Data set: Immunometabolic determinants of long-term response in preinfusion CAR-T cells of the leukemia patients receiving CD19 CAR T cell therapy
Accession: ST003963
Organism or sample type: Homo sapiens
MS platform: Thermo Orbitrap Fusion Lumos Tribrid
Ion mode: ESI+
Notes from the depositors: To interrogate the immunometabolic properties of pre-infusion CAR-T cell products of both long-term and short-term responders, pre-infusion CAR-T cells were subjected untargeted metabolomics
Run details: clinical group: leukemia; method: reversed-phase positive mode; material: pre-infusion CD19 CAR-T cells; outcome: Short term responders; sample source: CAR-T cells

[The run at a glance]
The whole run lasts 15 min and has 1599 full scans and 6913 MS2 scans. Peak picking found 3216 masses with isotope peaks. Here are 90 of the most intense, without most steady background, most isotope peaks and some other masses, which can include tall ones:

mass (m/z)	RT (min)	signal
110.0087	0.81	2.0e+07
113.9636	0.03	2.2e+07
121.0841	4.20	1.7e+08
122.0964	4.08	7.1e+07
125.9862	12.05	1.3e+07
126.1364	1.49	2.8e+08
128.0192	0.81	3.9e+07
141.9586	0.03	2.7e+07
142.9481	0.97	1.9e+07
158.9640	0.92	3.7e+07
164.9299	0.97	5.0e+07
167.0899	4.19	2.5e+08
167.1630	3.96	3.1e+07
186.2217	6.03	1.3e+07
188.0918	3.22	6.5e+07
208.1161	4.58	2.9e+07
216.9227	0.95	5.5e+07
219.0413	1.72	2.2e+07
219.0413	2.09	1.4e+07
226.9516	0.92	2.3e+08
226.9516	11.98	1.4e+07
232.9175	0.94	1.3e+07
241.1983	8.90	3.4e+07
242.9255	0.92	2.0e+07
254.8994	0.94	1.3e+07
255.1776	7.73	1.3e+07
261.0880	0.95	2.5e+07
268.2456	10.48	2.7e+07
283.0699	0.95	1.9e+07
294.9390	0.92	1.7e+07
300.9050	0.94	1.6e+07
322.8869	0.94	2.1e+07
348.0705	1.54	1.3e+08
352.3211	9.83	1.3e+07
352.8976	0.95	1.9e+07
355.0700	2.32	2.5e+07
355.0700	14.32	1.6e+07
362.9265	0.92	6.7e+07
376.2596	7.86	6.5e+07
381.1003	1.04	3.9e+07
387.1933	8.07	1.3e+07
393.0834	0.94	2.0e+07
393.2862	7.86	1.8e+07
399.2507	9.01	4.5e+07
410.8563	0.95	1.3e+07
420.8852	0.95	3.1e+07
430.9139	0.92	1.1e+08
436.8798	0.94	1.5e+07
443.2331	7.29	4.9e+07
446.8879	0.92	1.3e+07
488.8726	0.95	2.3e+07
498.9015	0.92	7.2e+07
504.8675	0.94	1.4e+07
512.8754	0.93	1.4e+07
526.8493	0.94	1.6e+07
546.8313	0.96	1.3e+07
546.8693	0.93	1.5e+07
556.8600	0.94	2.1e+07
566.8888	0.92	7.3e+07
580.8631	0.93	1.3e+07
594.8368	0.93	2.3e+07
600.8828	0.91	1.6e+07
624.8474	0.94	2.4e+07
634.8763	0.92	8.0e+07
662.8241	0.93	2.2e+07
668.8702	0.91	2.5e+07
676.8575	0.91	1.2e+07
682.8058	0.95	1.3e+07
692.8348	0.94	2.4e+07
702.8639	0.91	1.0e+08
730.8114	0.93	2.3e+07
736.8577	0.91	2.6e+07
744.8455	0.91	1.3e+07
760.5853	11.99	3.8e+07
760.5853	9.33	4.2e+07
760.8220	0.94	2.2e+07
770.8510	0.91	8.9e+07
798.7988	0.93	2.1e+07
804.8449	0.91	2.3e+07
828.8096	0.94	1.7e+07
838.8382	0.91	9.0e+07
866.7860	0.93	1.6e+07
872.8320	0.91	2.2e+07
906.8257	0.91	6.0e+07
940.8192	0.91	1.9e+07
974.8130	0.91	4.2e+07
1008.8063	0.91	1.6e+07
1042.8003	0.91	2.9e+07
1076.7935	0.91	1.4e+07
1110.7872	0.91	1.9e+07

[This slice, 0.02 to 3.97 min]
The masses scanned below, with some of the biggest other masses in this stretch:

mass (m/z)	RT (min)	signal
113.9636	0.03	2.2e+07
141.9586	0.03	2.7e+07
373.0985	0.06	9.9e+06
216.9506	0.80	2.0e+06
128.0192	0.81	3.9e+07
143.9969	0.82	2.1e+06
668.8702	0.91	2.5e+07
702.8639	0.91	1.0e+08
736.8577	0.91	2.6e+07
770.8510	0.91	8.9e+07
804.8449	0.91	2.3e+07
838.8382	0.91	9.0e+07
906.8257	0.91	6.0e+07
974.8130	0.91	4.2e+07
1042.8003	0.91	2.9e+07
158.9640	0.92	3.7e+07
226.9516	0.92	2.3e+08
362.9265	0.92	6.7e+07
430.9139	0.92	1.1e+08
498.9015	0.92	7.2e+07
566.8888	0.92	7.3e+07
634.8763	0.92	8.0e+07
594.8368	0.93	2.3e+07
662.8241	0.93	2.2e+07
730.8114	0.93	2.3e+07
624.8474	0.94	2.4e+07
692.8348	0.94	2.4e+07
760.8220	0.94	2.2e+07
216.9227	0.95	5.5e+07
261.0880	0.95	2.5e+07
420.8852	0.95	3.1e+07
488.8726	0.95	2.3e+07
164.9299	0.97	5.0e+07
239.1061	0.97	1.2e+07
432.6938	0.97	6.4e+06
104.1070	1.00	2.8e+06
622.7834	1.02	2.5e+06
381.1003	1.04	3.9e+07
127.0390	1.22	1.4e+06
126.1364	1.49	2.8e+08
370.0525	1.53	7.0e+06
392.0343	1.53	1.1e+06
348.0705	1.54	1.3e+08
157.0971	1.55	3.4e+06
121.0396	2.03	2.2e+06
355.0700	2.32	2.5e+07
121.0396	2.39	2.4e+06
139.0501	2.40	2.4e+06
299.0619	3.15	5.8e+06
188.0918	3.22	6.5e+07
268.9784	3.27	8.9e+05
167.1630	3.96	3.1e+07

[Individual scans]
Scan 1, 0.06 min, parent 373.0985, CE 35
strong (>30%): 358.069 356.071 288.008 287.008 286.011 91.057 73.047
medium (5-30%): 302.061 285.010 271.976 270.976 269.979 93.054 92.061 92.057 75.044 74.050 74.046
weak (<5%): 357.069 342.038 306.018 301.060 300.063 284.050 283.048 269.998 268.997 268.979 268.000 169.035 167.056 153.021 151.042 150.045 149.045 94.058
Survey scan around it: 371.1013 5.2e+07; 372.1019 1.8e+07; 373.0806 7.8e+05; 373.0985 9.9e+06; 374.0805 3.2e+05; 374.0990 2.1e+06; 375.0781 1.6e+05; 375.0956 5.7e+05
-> Neutral losses: NH3 to 356.071. Low-mass fragments fit 93.054 C3H9O3+, 75.044 C3H7O2+.

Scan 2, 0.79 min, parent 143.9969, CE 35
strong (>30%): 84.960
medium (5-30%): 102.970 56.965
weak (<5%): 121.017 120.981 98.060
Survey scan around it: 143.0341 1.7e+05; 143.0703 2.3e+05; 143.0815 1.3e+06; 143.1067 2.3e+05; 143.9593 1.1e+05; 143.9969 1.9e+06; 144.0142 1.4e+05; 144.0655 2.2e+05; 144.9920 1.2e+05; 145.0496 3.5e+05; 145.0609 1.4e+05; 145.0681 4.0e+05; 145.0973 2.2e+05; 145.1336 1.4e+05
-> Likely inorganic or metal-containing ion. Estimated probability 0.80.

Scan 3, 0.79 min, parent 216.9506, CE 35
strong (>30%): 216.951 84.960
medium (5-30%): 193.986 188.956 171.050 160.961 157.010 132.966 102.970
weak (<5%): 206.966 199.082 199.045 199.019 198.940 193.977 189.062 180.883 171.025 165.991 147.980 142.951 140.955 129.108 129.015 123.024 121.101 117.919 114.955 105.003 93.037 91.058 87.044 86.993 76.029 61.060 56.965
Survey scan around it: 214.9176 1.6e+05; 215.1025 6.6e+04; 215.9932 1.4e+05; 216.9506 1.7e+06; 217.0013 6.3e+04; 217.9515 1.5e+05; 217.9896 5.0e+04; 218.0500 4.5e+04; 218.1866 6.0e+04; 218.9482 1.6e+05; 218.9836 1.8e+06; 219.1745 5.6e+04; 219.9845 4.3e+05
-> Likely inorganic or metal-containing ion. Estimated probability 0.80.

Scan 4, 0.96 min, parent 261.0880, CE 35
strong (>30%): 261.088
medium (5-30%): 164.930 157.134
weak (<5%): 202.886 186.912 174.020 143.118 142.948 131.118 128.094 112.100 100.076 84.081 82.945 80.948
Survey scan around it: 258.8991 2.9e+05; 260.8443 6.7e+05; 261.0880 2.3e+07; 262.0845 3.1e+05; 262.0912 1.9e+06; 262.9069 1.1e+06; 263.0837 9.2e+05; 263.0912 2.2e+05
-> Composition C8H18N2NaO4S+; not identified further.

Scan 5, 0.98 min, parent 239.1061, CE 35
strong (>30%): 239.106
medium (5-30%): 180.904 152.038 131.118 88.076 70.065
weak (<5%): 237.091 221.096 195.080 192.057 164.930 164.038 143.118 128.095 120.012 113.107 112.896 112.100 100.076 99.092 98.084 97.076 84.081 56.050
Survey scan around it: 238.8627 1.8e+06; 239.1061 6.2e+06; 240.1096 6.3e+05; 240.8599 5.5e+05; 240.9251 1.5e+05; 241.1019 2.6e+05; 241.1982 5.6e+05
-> Comes out with scan 4, and the two masses fit one molecule, C8H18N2O4S, as [M+Na]+ there and [M+H]+ here. Neutral formula C8H18N2O4S ([M+H]+); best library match 4-(2-Hydroxyethyl)-1-piperazineethanesulfonic acid, SMILES O=S(=O)(O)CCN1CCN(CCO)CC1. Compound class: Diazinanes.
Peaks: 70.065 = C4H8N+; 84.081 = C5H10N+; 88.076 = C4H10NO+; 97.076 = C5H9N2+; 99.092 = C5H11N2+; 100.076 = C5H10NO+; 131.118 = C6H15N2O+ (*N1CCN(CCO)CC1); 143.118 = C7H15N2O+ (*CN1CCN(CCO)CC1); 152.038 = C4H10NO3S+ (C4H9NO lost); 164.038 = C5H10NO3S+ (C3H9NO lost); 195.080 = C6H15N2O3S+ (C2H4O lost); 221.096 = C8H17N2O3S+ (H2O lost); 239.106 = C8H19N2O4S+ (precursor)

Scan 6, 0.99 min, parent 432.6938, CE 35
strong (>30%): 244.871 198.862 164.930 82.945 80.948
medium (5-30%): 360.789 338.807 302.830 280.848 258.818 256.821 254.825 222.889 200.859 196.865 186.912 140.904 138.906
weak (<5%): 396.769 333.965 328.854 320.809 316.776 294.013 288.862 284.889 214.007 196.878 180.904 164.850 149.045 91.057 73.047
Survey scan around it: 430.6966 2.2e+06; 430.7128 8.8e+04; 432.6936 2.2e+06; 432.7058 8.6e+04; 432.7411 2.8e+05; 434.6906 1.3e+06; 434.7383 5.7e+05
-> Likely inorganic or metal-containing ion. Estimated probability 0.80.

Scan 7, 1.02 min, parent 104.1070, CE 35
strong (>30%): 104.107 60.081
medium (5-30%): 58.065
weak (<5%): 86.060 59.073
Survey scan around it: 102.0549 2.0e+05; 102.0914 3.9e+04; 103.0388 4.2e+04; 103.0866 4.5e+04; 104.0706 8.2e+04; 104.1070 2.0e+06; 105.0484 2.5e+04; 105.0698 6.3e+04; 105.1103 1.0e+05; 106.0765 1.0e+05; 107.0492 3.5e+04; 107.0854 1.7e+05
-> Tentatively Choline, C[N+](C)(C)CCO or a related isomer (C5H14NO, [M]+). Estimated probability 0.62. Class: Organonitrogen compounds.
Peaks: 58.065 = C3H8N+ (C2H6O lost); 60.081 = C3H10N+ (C2H4O lost); 104.107 = C5H14NO+ (precursor)
Candidates for C5H14NO [M]+, with the chance of each: Choline, C[N+](C)(C)CCO: 47%; none of these: 53%

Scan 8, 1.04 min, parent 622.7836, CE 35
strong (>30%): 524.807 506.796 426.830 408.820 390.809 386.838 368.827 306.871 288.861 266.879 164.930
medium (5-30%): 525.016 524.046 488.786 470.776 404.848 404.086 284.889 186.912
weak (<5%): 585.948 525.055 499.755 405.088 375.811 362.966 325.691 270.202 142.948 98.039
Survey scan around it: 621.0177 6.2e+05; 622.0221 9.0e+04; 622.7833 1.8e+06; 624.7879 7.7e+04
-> Likely inorganic or metal-containing ion. Estimated probability 0.80.

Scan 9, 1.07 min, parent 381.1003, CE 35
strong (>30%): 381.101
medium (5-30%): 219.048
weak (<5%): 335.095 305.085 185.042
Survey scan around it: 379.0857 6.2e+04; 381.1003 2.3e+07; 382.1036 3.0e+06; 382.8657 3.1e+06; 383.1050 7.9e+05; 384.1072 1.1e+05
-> [M+Na]+ of C12H22O12; probably Lactobionic acid, O=C(O)C(O)C(O)C(OC1OC(CO)C(O)C(O)C1O)C(O)CO or a near isomer. Estimated probability 0.84.
Peaks: 185.042 = C6H10NaO5+; 219.048 = C6H12NaO7+; 335.095 = C11H20NaO10+ (CH2O2 lost); 381.101 = C12H22NaO12+ (precursor)
Candidates for C12H22O12 [M+Na]+, with the chance of each: Lactobionic acid, O=C(O)C(O)C(O)C(OC1OC(CO)C(O)C(O)C1O)C(O)CO: 44%; melibionic acid, O=C(O)C(O)C(O)C(O)C(O)COC1OC(CO)C(O)C(O)C1O: 5%; none of these: 51%

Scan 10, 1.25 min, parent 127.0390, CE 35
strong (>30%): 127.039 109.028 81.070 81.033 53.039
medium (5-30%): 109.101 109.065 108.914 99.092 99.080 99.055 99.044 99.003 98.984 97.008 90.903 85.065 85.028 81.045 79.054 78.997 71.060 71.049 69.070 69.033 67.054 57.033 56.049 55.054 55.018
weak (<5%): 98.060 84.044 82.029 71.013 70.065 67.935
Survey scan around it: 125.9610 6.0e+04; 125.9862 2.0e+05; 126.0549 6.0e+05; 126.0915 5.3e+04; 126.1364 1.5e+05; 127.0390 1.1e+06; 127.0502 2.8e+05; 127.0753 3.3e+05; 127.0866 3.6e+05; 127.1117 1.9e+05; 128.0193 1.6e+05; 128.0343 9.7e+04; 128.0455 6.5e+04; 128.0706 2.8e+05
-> Composition C6H7O3+; not identified further. The spectrum may be mixed.

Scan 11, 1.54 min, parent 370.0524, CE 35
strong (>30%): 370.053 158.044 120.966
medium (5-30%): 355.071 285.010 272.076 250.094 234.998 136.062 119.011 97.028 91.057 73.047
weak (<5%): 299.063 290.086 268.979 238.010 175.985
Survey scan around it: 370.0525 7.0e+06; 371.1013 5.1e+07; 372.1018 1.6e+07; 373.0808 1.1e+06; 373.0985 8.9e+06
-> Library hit: adenosine 5'-monophosphate; C10H14N5O7P; [M+Na]+; Nc1ncnc2c1ncn2C1OC(COP(=O)(O)O)C(O)C1O. Compound class: Nucleosides, nucleotides, and analogues / Purine nucleotides.
Peaks: 97.028 = C5H5O2+; 119.011 = C5H4NaO2+; 136.062 = C5H6N5+ protonated adenine; 370.053 = C10H14N5NaO7P+ (precursor)

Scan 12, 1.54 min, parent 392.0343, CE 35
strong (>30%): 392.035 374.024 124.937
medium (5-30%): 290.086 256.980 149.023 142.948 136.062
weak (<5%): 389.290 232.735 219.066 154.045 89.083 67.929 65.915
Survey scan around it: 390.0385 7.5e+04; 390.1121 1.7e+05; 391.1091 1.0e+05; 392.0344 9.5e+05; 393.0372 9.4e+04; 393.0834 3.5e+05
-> Elutes with scan 11, and together they fit one molecule, C10H14N5O7P, as [M+Na]+ there and [M+2Na-H]+ here. From this scan alone: Neutral losses: H2O to 374.024. Low-mass fragments fit 136.062 C5H6N5+.

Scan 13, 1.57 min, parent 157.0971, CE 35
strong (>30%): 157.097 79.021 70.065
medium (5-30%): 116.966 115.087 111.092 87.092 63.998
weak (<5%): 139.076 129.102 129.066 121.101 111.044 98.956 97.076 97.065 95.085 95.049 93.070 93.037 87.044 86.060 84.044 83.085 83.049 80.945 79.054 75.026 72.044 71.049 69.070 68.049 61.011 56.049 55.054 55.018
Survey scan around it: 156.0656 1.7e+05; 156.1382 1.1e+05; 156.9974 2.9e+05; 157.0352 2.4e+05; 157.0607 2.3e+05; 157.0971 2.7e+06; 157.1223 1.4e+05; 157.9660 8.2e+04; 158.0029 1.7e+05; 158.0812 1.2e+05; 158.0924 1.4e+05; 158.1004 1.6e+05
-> Composition C7H13N2O2+; not identified further.

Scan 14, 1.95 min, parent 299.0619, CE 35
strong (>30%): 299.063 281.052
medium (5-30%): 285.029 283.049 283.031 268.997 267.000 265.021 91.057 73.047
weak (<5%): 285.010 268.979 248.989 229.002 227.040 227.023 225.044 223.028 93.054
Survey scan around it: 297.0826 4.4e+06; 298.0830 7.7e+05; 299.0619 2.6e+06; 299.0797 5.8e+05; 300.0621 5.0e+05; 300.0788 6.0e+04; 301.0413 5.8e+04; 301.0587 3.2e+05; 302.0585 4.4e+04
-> Likely metal adduct ion. Estimated probability 0.52.

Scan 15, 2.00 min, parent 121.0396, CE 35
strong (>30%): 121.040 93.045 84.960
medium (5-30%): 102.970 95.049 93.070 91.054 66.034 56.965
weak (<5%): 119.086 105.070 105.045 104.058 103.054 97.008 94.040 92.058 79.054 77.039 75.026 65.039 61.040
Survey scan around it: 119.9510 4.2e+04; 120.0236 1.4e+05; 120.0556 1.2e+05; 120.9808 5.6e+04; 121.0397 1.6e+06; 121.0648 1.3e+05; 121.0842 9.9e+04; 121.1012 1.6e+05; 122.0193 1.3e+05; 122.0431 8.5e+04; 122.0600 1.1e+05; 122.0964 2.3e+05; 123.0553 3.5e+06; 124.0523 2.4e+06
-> [M+H-H2O]+ of C6H6N2O2, probably Urocanic acid, O=C(O)C=Cc1cnc[nH]1.

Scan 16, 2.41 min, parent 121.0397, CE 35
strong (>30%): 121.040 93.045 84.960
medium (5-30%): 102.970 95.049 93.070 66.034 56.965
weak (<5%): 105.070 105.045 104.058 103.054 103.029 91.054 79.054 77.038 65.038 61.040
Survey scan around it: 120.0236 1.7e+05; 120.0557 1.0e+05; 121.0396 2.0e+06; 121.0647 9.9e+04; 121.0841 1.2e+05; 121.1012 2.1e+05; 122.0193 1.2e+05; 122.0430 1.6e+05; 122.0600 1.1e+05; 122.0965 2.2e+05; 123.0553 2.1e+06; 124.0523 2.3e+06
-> Best ion formula, uncertain: C6H5N2O+.

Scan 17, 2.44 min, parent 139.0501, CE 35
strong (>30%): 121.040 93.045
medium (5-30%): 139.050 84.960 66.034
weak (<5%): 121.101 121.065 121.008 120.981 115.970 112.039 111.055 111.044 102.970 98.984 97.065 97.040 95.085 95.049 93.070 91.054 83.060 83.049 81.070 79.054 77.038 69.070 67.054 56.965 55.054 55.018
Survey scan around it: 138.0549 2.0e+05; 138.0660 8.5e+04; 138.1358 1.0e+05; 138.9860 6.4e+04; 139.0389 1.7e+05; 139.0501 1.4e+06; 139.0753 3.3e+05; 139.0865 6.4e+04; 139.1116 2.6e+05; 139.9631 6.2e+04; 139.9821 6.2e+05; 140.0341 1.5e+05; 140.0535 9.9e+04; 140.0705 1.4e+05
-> [M+H]+ of C6H6N2O2, probably Urocanic acid, O=C(O)C=Cc1cnc[nH]1. Estimated probability 0.83.
Peaks: 66.034 = C4H4N+ (C2H3NO2 lost); 93.045 = C5H5N2+ (CH2O2 lost); 121.040 = C6H5N2O+ (H2O lost); 139.050 = C6H7N2O2+ (precursor)
Candidates for C6H6N2O2 [M+H]+, with the chance of each: Urocanic acid, O=C(O)C=Cc1cnc[nH]1: 83%; 2-(1H-pyrimidin-6-ylidene)acetic acid, O=C(O)C=C1C=CN=CN1: 4%; 3-pyrazol-1-ylprop-2-enoic acid, O=C(O)C=Cn1cccn1: 3%; none of these: 10%

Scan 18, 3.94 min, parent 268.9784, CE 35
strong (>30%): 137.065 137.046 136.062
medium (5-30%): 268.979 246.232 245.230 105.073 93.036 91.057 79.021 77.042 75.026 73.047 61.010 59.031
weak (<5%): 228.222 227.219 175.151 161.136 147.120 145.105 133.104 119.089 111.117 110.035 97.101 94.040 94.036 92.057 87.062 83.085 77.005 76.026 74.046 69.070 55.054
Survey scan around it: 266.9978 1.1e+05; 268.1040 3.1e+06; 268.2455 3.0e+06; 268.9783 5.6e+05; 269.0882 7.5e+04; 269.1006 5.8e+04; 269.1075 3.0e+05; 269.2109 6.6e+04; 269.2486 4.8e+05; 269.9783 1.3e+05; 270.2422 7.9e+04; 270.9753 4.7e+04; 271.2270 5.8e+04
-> No annotation. The spectrum may be mixed.

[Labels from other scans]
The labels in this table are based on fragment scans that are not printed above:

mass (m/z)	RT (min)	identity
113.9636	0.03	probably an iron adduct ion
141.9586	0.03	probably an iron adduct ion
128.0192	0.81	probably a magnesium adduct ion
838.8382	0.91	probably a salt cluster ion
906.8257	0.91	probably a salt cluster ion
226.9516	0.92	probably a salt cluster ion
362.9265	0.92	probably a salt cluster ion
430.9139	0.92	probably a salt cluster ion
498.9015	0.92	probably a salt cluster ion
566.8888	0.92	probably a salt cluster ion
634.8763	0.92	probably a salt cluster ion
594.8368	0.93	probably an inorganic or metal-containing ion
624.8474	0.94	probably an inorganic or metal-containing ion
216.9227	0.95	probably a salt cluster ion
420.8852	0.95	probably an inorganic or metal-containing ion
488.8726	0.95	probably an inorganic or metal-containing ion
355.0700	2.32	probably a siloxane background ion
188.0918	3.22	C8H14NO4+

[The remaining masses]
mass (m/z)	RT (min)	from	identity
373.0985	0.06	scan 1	unlabelled
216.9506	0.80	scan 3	probably an inorganic or metal-containing ion
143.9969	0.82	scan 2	probably an inorganic or metal-containing ion
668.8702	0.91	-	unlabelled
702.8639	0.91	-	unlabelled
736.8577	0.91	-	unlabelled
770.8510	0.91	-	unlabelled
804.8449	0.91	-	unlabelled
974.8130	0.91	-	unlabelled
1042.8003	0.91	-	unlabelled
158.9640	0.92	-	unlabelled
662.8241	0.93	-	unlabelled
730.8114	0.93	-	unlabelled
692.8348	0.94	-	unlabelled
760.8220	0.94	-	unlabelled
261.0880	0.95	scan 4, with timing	probably [M+Na]+ of the molecule that gives 239.1061 (C8H18N2O4S), usually a lab contaminant
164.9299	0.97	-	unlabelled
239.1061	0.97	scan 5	putatively 4-(2-Hydroxyethyl)-1-piperazineethanesulfonic acid, C8H18N2O4S [M+H]+, usually a lab contaminant
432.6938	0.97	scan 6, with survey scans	probably an isotope peak of 430.6967
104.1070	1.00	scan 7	tentatively Choline or an isomer, C5H14NO [M]+
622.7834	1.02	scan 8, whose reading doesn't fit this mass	unlabelled
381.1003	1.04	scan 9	likely Lactobionic acid or an isomer, C12H22O12 [M+Na]+
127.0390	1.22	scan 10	probably C6H7O3+ (the spectrum may be mixed)
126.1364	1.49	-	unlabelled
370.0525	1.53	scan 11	putatively adenosine 5'-monophosphate, C10H14N5O7P [M+Na]+
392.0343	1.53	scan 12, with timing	probably [M+2Na-H]+ of the molecule that gives 370.0525 (putatively adenosine 5'-monophosphate)
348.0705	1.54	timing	probably [M+H]+ of the molecule that gives 370.0525 (putatively adenosine 5'-monophosphate)
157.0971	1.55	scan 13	probably C7H13N2O2+
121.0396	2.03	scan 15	likely Urocanic acid, C6H6N2O2 [M+H-H2O]+
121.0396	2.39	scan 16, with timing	probably [M+H-H2O]+ of the molecule that gives 139.0501 (likely Urocanic acid)
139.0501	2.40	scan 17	likely Urocanic acid, C6H6N2O2 [M+H]+
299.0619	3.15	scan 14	probably a metal adduct ion
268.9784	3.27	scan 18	unlabelled
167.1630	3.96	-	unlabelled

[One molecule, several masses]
- At 0.97 min, 2 masses probably come from one molecule, putatively 4-(2-Hydroxyethyl)-1-piperazineethanesulfonic acid (C8H18N2O4S), usually a lab contaminant: 239.1061 [M+H]+ and 261.0880 [M+Na]+.
- At 1.53 min, 3 masses probably come from one molecule, putatively adenosine 5'-monophosphate (C10H14N5O7P): 370.0525 [M+Na]+, 348.0705 [M+H]+ and 392.0343 [M+2Na-H]+.
- At 2.40 min, 2 masses probably come from one molecule, likely Urocanic acid (C6H6N2O2): 139.0501 [M+H]+ and 121.0396 [M+H-H2O]+.